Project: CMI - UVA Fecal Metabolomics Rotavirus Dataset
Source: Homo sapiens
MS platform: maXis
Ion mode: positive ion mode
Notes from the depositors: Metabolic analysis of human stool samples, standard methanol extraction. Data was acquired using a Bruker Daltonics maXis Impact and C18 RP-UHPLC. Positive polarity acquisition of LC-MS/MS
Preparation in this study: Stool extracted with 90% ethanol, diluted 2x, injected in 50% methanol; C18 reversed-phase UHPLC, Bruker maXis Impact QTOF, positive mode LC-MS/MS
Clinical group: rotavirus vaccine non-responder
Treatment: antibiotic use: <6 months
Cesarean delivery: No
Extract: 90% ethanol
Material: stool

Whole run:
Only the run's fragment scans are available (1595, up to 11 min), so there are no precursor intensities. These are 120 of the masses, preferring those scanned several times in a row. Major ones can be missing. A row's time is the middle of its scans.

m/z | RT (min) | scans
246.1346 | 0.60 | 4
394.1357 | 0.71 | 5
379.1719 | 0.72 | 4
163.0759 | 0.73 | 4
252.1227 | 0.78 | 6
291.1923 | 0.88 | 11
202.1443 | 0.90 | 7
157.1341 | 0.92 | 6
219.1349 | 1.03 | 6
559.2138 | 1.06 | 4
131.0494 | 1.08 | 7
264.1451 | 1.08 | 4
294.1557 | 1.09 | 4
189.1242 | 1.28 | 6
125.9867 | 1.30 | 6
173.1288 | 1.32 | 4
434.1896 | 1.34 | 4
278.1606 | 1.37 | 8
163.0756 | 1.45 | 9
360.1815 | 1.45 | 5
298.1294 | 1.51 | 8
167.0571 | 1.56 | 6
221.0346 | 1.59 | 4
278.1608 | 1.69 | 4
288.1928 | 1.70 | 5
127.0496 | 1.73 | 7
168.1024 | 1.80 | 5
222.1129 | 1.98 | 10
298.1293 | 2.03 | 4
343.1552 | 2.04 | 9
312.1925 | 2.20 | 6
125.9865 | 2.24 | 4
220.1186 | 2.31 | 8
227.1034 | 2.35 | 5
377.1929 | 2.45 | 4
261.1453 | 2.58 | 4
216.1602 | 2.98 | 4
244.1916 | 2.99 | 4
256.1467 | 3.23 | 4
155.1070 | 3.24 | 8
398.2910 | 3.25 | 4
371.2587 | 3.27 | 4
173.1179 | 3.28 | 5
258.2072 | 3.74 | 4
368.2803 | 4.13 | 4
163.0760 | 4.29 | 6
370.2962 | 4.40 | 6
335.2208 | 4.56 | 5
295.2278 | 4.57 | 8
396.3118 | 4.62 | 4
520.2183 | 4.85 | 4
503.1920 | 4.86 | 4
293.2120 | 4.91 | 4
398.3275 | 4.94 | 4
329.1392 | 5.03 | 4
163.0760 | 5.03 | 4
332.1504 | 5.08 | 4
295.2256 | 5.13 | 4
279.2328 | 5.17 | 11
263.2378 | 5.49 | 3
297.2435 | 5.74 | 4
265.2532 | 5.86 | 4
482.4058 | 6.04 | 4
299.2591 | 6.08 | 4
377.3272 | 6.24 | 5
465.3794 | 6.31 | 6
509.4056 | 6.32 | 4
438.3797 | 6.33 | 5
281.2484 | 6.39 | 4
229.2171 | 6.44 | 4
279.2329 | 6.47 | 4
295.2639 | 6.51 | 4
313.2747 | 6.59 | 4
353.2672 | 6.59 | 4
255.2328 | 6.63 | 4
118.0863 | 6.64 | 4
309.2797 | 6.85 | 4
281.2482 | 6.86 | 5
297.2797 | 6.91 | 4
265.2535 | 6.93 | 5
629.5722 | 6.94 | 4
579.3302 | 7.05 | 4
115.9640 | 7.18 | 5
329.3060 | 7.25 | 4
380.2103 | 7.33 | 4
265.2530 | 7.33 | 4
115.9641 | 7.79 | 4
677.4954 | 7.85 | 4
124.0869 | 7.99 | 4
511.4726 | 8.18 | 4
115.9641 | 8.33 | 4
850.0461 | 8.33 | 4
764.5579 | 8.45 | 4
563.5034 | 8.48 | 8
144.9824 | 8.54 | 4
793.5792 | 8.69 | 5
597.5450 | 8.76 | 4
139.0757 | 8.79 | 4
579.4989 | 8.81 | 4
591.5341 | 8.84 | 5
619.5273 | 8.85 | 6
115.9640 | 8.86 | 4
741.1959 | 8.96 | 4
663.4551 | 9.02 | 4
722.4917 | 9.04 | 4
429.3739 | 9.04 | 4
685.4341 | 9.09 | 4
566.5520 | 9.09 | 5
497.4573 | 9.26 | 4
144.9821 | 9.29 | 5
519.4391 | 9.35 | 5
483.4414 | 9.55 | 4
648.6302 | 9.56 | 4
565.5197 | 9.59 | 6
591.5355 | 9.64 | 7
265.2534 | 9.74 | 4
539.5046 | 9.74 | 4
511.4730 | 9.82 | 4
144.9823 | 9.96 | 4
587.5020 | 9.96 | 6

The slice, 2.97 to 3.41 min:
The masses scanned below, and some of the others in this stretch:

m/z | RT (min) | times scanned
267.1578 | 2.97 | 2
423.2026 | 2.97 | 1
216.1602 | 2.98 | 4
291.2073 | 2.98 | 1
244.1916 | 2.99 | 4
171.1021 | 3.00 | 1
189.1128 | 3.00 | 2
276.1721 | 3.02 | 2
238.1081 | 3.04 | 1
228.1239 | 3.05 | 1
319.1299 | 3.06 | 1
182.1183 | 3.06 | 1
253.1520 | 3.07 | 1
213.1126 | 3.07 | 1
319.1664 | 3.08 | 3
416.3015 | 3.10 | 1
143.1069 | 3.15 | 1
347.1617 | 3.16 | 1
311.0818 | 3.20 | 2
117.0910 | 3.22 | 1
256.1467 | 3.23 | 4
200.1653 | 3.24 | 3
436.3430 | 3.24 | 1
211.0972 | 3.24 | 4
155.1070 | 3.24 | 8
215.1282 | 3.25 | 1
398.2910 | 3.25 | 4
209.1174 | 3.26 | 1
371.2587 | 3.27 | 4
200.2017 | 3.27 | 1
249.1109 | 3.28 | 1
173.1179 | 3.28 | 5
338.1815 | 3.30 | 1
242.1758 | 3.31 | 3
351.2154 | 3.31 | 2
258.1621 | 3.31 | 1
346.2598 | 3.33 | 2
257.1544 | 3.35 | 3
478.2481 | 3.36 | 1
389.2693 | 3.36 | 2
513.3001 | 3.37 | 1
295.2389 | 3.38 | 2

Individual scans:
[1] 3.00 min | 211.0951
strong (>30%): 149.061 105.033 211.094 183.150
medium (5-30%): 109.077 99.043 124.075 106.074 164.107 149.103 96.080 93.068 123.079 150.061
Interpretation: Ion formula probably C9H16NaO4+. A better scan would help confirm this.

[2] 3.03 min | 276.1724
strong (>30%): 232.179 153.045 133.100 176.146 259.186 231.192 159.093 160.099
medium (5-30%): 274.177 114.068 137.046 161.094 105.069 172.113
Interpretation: Ion formula probably C15H22N3O2+. A better scan would help confirm this.

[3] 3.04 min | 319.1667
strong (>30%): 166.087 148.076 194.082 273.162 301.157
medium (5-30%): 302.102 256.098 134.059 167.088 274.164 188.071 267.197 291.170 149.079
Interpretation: Ion C17H23N2O4+, likely [M+H]+ of C17H22N2O4; structure open. A better scan would help confirm this.
Fragment ions:
m/z 134.059 C8H8NO+
m/z 148.076 C9H10NO+
m/z 166.087 C9H12NO2+
m/z 188.071 C11H10NO2+
m/z 194.082 C10H12NO3+
m/z 256.098 C15H14NO3+
m/z 291.170 C16H23N2O3+ (CO lost)
Chance of each structure for C17H22N2O4 [M+H]+:
CCc1c(Cc2[nH]c(C(=O)O)c(C)c2CC)[nH]c(C(=O)O)c1C (20%)
something else (80%)

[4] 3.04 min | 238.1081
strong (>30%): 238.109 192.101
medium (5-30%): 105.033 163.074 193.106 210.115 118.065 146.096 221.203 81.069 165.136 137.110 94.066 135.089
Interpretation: Neutral losses: CH2O2 to 192.101. Small ions: 146.096 C10H12N+, 118.065 C8H8N+.

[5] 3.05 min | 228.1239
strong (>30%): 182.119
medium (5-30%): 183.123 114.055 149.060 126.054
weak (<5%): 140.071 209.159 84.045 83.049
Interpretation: Ion C11H18NO4+, likely [M+H]+ of C11H17NO4; structure open. Likely class: Carboxylic acids and derivatives.
Fragment ions:
m/z 114.055 C5H8NO2+
m/z 149.060 C9H9O2+
m/z 182.119 C10H16NO2+ (CH2O2 lost)
Chance of each structure for C11H17NO4 [M+H]+:
2-(2,6-dioxopiperidin-1-yl)-4-methylpentanoic acid, CC(C)CC(C(=O)O)N1C(=O)CCCC1=O (14%)
2-(2,6-dioxopiperidin-1-yl)-3-methylpentanoic acid, CCC(C)C(C(=O)O)N1C(=O)CCCC1=O (14%)
2-(2,6-dioxopiperidin-1-yl)hexanoic acid, CCCCC(C(=O)O)N1C(=O)CCCC1=O (8%)
something else (64%)

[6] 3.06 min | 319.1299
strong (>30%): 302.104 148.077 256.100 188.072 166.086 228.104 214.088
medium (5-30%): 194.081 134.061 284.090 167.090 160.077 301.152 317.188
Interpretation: Unassigned.

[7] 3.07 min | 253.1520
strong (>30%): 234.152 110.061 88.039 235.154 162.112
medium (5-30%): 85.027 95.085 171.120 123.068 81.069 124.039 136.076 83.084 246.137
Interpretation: Small ions: 162.112 C7H16NO3+, 95.085 C7H11+, 88.039 C3H6NO2+.

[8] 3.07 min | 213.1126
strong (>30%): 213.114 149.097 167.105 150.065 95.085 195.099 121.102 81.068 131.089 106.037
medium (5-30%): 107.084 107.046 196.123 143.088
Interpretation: Neutral losses: CH2O2 + H2O to 149.097. Small ions: 149.097 C10H13O+.

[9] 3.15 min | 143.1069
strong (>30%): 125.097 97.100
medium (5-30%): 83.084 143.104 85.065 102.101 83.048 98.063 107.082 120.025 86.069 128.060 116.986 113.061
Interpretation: The ion is C8H15O2+. A better scan would help confirm this.
Fragment ions:
m/z 83.048 C5H7O+ (C3H8O lost)
m/z 85.065 C5H9O+ (C3H6O lost)
m/z 97.100 C7H13+ (CH2O2 lost)
m/z 125.097 C8H13O+ (H2O lost)

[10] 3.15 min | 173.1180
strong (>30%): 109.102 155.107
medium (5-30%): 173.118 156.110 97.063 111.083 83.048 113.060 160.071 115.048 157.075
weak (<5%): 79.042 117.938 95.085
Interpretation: Ion C9H17O3+, likely [M+H]+ of C9H16O3; structure open. A better scan would help confirm this.
Fragment ions:
m/z 83.048 C5H7O+ (C4H10O2 lost)
m/z 95.085 C7H11+ (C2H6O3 lost)
m/z 109.102 C8H13+ (CH2O2 + H2O lost)
m/z 113.060 C6H9O2+ (C3H8O lost)
m/z 155.107 C9H15O2+ (H2O lost)
m/z 173.118 C9H17O3+ (precursor)

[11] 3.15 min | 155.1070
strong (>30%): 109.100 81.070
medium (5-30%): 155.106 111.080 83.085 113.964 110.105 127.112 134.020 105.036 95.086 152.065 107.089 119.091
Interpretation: The ion is C9H15O2+.

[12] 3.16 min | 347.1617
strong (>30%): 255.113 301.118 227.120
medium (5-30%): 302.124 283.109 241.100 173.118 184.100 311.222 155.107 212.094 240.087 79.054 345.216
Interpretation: Ion formula probably C18H23N2O5+.
Fragment ions:
m/z 79.054 C6H7+
m/z 155.107 C9H15O2+
m/z 173.118 C9H17O3+
m/z 184.100 C12H12N2+•
m/z 212.094 C13H12N2O+•
m/z 240.087 C11H14NO5+
m/z 255.113 C15H15N2O2+ (C3H8O3 lost)
m/z 283.109 C16H15N2O3+
m/z 301.118 C16H17N2O4+ (C2H6O lost)

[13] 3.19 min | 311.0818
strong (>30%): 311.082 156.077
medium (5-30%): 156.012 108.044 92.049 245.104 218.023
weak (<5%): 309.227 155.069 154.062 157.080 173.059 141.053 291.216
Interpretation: Likely Sulfadimethoxine, COc1cc(NS(=O)(=O)c2ccc(N)cc2)nc(OC)n1 (C12H14N4O4S, [M+H]+). Likely class: Benzene and substituted derivatives.
Fragment ions:
m/z 92.049 C6H6N+ from *c1ccc(N)cc1
m/z 108.044 C6H6NO+
m/z 154.062 C6H8N3O2+ from *Nc1cc(OC)nc(OC)n1
m/z 156.012 C6H6NO2S+ from *S(=O)(=O)c1ccc(N)cc1
m/z 156.077 C6H10N3O2+ from *Nc1cc(OC)nc(OC)n1
m/z 218.023 C6H8N3O4S+ from *S(=O)(=O)Nc1cc(OC)nc(OC)n1
m/z 245.104 C12H13N4O2+ (H2O2S lost)
m/z 311.082 C12H15N4O4S+ (precursor)
Chance of each structure for C12H14N4O4S [M+H]+:
Sulfadimethoxine, COc1cc(NS(=O)(=O)c2ccc(N)cc2)nc(OC)n1 (79%)
sulphamoprine, COc1cc(OC)nc(NS(=O)(=O)c2ccc(N)cc2)n1 (9%)
Sulfadoxine, COc1ncnc(NS(=O)(=O)c2ccc(N)cc2)c1OC (5%)
something else (7%)

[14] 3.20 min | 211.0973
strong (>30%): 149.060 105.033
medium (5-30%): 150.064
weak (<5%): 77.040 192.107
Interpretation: [M+H]+ of C11H14O4; best candidate, uncertain: 2-(2-Hydroxyethoxy)ethyl benzoate, O=C(OCCOCCO)c1ccccc1. A better scan would help confirm this.
Fragment ions:
m/z 105.033 C7H5O+
m/z 149.060 C9H9O2+ (C2H6O2 lost)
Chance of each structure for C11H14O4 [M+H]+:
2-(2-Hydroxyethoxy)ethyl benzoate, O=C(OCCOCCO)c1ccccc1 (60%)
something else (40%)

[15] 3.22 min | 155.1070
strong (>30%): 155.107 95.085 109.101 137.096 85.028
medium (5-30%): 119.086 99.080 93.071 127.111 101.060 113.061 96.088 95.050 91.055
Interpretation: The ion is C9H15O2+.
Fragment ions:
m/z 85.028 C4H5O2+ (C5H10 lost)
m/z 91.055 C7H7+
m/z 93.071 C7H9+ (C2H6O2 lost)
m/z 95.050 C6H7O+ (C3H8O lost)
m/z 95.085 C7H11+ (C2H4O2 lost)
m/z 99.080 C6H11O+ (C3H4O lost)
m/z 101.060 C5H9O2+ (C4H6 lost)
m/z 109.101 C8H13+ (CH2O2 lost)
m/z 119.086 C9H11+ (2 H2O lost)
m/z 137.096 C9H13O+ (H2O lost)
m/z 155.107 C9H15O2+ (precursor)

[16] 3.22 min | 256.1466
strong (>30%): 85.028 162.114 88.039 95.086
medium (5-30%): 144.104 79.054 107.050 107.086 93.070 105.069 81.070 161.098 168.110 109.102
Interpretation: Small ions: 109.102 C8H13+, 107.086 C8H11+, 105.069 C8H9+, 95.086 C7H11+, 93.070 C7H9+, 81.070 C6H9+, 79.054 C6H7+.

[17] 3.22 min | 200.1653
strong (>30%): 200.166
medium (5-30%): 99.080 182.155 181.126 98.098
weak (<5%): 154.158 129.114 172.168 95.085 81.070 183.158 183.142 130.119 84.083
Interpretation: Ion C11H22NO2+, likely [M+H]+ of C11H21NO2; structure open.

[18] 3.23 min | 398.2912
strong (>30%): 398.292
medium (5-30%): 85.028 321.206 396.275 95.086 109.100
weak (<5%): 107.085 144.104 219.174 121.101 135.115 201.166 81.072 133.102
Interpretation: Ion formula probably C22H40NO5+. A better scan would help confirm this.
Fragment ions:
m/z 85.028 C4H5O2+
m/z 95.086 C7H11+
m/z 109.100 C8H13+
m/z 121.101 C9H13+
m/z 133.102 C10H13+
m/z 219.174 C15H23O+
m/z 321.206 C19H29O4+
m/z 398.292 C22H40NO5+ (precursor)

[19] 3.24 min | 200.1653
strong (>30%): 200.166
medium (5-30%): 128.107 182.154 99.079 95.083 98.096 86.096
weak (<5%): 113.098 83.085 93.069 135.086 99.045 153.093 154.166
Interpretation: Ion C11H22NO2+, likely [M+H]+ of C11H21NO2; structure open.

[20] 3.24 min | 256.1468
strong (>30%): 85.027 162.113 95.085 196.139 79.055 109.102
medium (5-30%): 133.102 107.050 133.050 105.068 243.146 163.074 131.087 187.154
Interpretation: Small ions: 133.102 C10H13+, 109.102 C8H13+, 107.050 C7H7O+, 79.055 C6H7+.

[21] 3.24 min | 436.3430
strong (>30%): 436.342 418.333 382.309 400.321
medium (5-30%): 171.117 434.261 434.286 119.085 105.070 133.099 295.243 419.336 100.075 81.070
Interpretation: The ion is C26H46NO4+.

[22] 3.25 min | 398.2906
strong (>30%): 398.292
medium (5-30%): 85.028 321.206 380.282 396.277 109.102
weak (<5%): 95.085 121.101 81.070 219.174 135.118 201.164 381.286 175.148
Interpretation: Ion C22H40NO5+, likely [M+H]+ of C22H39NO5; structure open.
Fragment ions:
m/z 81.070 C6H9+
m/z 85.028 C4H5O2+
m/z 95.085 C7H11+
m/z 109.102 C8H13+
m/z 121.101 C9H13+
m/z 175.148 C13H19+
m/z 201.164 C15H21+
m/z 219.174 C15H23O+
m/z 321.206 C19H29O4+
m/z 380.282 C22H38NO4+ (H2O lost)
m/z 398.292 C22H40NO5+ (precursor)

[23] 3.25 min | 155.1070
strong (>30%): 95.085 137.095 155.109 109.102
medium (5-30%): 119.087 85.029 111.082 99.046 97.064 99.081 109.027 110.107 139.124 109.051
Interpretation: Ion C9H15O2+, likely [M+H]+ of C9H14O2; structure open. A better scan would help confirm this.
Fragment ions:
m/z 85.029 C4H5O2+ (C5H10 lost)
m/z 95.085 C7H11+ (C2H4O2 lost)
m/z 97.064 C6H9O+ (C3H6O lost)
m/z 99.081 C6H11O+ (C3H4O lost)
m/z 109.102 C8H13+ (CH2O2 lost)
m/z 137.095 C9H13O+ (H2O lost)
Chance of each structure for C9H14O2 [M+H]+:
5-pent-1-enyloxolan-2-one, CCCC=CC1CCC(=O)O1 (13%)
5-(3-methylbut-1-enyl)oxolan-2-one, CC(C)C=CC1CCC(=O)O1 (4%)
something else (83%)

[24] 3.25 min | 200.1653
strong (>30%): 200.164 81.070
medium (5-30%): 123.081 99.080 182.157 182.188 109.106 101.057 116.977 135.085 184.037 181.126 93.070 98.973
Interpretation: The ion is C11H22NO2+.

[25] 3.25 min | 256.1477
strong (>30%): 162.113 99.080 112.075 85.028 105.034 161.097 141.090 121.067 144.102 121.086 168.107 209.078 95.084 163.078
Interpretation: Not annotated.

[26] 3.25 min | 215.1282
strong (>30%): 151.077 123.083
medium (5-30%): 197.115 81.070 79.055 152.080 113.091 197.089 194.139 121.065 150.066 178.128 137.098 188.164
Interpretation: Ion formula probably C11H19O4+. Some main peaks are unassigned, so the spectrum may be mixed.

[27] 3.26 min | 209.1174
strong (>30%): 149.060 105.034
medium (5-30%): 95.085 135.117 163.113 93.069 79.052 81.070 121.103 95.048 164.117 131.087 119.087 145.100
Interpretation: Ion C12H17O3+, likely [M+H]+ of C12H16O3; structure open.
Fragment ions:
m/z 81.070 C6H9+
m/z 95.048 C6H7O+
m/z 95.085 C7H11+
m/z 105.034 C7H5O+
m/z 119.087 C9H11+ (C3H6O3 lost)
m/z 135.117 C10H15+ (C2H2O3 lost)
m/z 149.060 C9H9O2+ (C3H8O lost)
m/z 163.113 C11H15O+ (CH2O2 lost)

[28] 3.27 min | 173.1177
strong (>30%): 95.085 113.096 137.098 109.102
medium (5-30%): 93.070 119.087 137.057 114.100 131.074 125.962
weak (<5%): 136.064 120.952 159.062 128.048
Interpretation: Ion C9H17O3+, likely [M+H]+ of C9H16O3; structure open. A better scan would help confirm this.
Fragment ions:
m/z 93.070 C7H9+
m/z 95.085 C7H11+ (C2H6O3 lost)
m/z 109.102 C8H13+ (CH2O2 + H2O lost)
m/z 113.096 C7H13O+ (C2H4O2 lost)

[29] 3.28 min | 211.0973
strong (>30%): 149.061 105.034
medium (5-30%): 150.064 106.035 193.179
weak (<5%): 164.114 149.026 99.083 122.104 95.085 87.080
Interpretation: Ion C11H15O4+, likely [M+H]+ of C11H14O4; structure open. A better scan would help confirm this.
Fragment ions:
m/z 105.034 C7H5O+
m/z 149.061 C9H9O2+ (C2H6O2 lost)
Chance of each structure for C11H14O4 [M+H]+:
2-(2-Hydroxyethoxy)ethyl benzoate, O=C(OCCOCCO)c1ccccc1 (31%)
2-(methoxymethoxy)ethyl benzoate, COCOCCOC(=O)c1ccccc1 (14%)
something else (55%)

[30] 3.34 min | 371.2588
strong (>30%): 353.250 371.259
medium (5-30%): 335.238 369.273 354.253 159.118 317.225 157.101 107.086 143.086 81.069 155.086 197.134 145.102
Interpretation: The ion is C24H35O3+.

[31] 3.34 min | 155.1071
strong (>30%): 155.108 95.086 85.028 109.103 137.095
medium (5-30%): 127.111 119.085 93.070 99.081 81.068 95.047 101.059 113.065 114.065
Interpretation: Ion C9H15O2+, likely [M+H]+ of C9H14O2; structure open. A better scan would help confirm this.
Fragment ions:
m/z 85.028 C4H5O2+ (C5H10 lost)
m/z 93.070 C7H9+ (C2H6O2 lost)
m/z 95.086 C7H11+ (C2H4O2 lost)
m/z 99.081 C6H11O+ (C3H4O lost)
m/z 101.059 C5H9O2+ (C4H6 lost)
m/z 119.085 C9H11+ (2 H2O lost)
m/z 127.111 C8H15O+ (CO lost)
m/z 155.108 C9H15O2+ (precursor)
Chance of each structure for C9H14O2 [M+H]+:
Octahydrocoumarin, trans-(-)-, O=C1CCC2CCCCC2O1 (30%)
5-pent-1-enyloxolan-2-one, CCCC=CC1CCC(=O)O1 (16%)
5-(3-methylbut-1-enyl)oxolan-2-one, CC(C)C=CC1CCC(=O)O1 (4%)
5-(2,2-dimethylcyclopropyl)oxolan-2-one, CC1(C)CC1C1CCC(=O)O1 (3%)
something else (47%)

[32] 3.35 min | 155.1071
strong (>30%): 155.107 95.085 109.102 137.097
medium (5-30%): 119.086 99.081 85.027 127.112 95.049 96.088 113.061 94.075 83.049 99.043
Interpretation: Ion C9H15O2+, likely [M+H]+ of C9H14O2; structure open.
Fragment ions:
m/z 83.049 C5H7O+ (C4H8O lost)
m/z 95.049 C6H7O+ (C3H8O lost)
m/z 95.085 C7H11+ (C2H4O2 lost)
m/z 99.081 C6H11O+ (C3H4O lost)
m/z 109.102 C8H13+ (CH2O2 lost)
m/z 113.061 C6H9O2+ (C3H6 lost)
m/z 119.086 C9H11+ (2 H2O lost)
m/z 127.112 C8H15O+ (CO lost)
m/z 137.097 C9H13O+ (H2O lost)
m/z 155.107 C9H15O2+ (precursor)
Chance of each structure for C9H14O2 [M+H]+:
5-pent-1-enyloxolan-2-one, CCCC=CC1CCC(=O)O1 (14%)
5-(3-methylbut-1-enyl)oxolan-2-one, CC(C)C=CC1CCC(=O)O1 (4%)
something else (82%)

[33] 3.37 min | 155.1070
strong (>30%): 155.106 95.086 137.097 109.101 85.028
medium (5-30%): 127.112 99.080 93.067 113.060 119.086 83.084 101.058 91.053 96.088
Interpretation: Ion C9H15O2+, likely [M+H]+ of C9H14O2; structure open. A better scan would help confirm this.
Fragment ions:
m/z 85.028 C4H5O2+ (C5H10 lost)
m/z 91.053 C7H7+
m/z 95.086 C7H11+ (C2H4O2 lost)
m/z 99.080 C6H11O+ (C3H4O lost)
m/z 109.101 C8H13+ (CH2O2 lost)
m/z 113.060 C6H9O2+ (C3H6 lost)
m/z 119.086 C9H11+ (2 H2O lost)
m/z 127.112 C8H15O+ (CO lost)
m/z 155.106 C9H15O2+ (precursor)

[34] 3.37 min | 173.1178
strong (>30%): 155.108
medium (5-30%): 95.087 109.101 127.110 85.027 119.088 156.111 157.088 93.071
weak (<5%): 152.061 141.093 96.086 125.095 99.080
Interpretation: Ion C9H17O3+, likely [M+H]+ of C9H16O3; structure open. A better scan would help confirm this.
Fragment ions:
m/z 93.071 C7H9+
m/z 109.101 C8H13+ (CH2O2 + H2O lost)
m/z 155.108 C9H15O2+ (H2O lost)

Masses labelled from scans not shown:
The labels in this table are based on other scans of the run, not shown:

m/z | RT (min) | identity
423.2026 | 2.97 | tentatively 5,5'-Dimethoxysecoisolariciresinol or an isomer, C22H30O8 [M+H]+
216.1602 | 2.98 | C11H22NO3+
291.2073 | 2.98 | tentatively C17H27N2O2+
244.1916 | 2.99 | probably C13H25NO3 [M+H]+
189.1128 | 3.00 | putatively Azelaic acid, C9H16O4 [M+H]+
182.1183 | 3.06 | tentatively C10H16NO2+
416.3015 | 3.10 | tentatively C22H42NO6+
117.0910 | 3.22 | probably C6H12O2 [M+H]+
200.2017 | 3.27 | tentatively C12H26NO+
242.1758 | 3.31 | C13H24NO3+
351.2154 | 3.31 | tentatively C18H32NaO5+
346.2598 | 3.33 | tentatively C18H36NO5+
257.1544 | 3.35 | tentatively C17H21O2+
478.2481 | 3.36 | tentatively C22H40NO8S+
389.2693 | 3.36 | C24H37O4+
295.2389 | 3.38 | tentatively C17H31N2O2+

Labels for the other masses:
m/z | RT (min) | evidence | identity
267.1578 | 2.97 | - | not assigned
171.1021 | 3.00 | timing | probably [M+H-H2O]+ of the molecule that gives 189.1128 (putatively Azelaic acid)
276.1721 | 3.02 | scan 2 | tentatively C15H22N3O2+
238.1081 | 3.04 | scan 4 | not assigned
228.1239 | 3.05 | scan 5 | probably C11H17NO4 [M+H]+
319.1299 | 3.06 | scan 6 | not assigned
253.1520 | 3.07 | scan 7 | not assigned
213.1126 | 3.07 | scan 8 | not assigned
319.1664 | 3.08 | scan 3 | probably C17H22N2O4 [M+H]+
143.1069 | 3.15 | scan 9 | probably C8H15O2+
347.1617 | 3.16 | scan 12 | tentatively C18H23N2O5+
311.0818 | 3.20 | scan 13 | likely Sulfadimethoxine, C12H14N4O4S [M+H]+, often an added standard
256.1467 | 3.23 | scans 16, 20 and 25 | not assigned
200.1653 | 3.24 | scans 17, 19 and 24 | probably C11H21NO2 [M+H]+
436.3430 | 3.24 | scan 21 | probably C26H46NO4+
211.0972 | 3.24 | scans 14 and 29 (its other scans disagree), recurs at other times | tentatively 2-(2-Hydroxyethoxy)ethyl benzoate, C11H14O4 [M+H]+, usually a lab contaminant (perhaps background, or a peak's tail)
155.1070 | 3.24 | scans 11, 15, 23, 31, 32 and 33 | probably C9H14O2 [M+H]+
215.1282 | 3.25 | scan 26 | tentatively C11H19O4+ (the spectrum may be mixed)
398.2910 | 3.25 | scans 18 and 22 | probably C22H39NO5 [M+H]+
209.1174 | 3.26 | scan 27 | probably C12H16O3 [M+H]+
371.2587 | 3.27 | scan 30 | probably C24H35O3+
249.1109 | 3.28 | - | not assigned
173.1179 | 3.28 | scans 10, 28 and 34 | probably C9H16O3 [M+H]+
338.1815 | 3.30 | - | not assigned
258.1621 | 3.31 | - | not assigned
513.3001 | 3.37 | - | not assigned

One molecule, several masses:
- At 3.00 min, 2 masses probably come from one molecule, putatively Azelaic acid (C9H16O4): 189.1128 [M+H]+ and 171.1021 [M+H-H2O]+.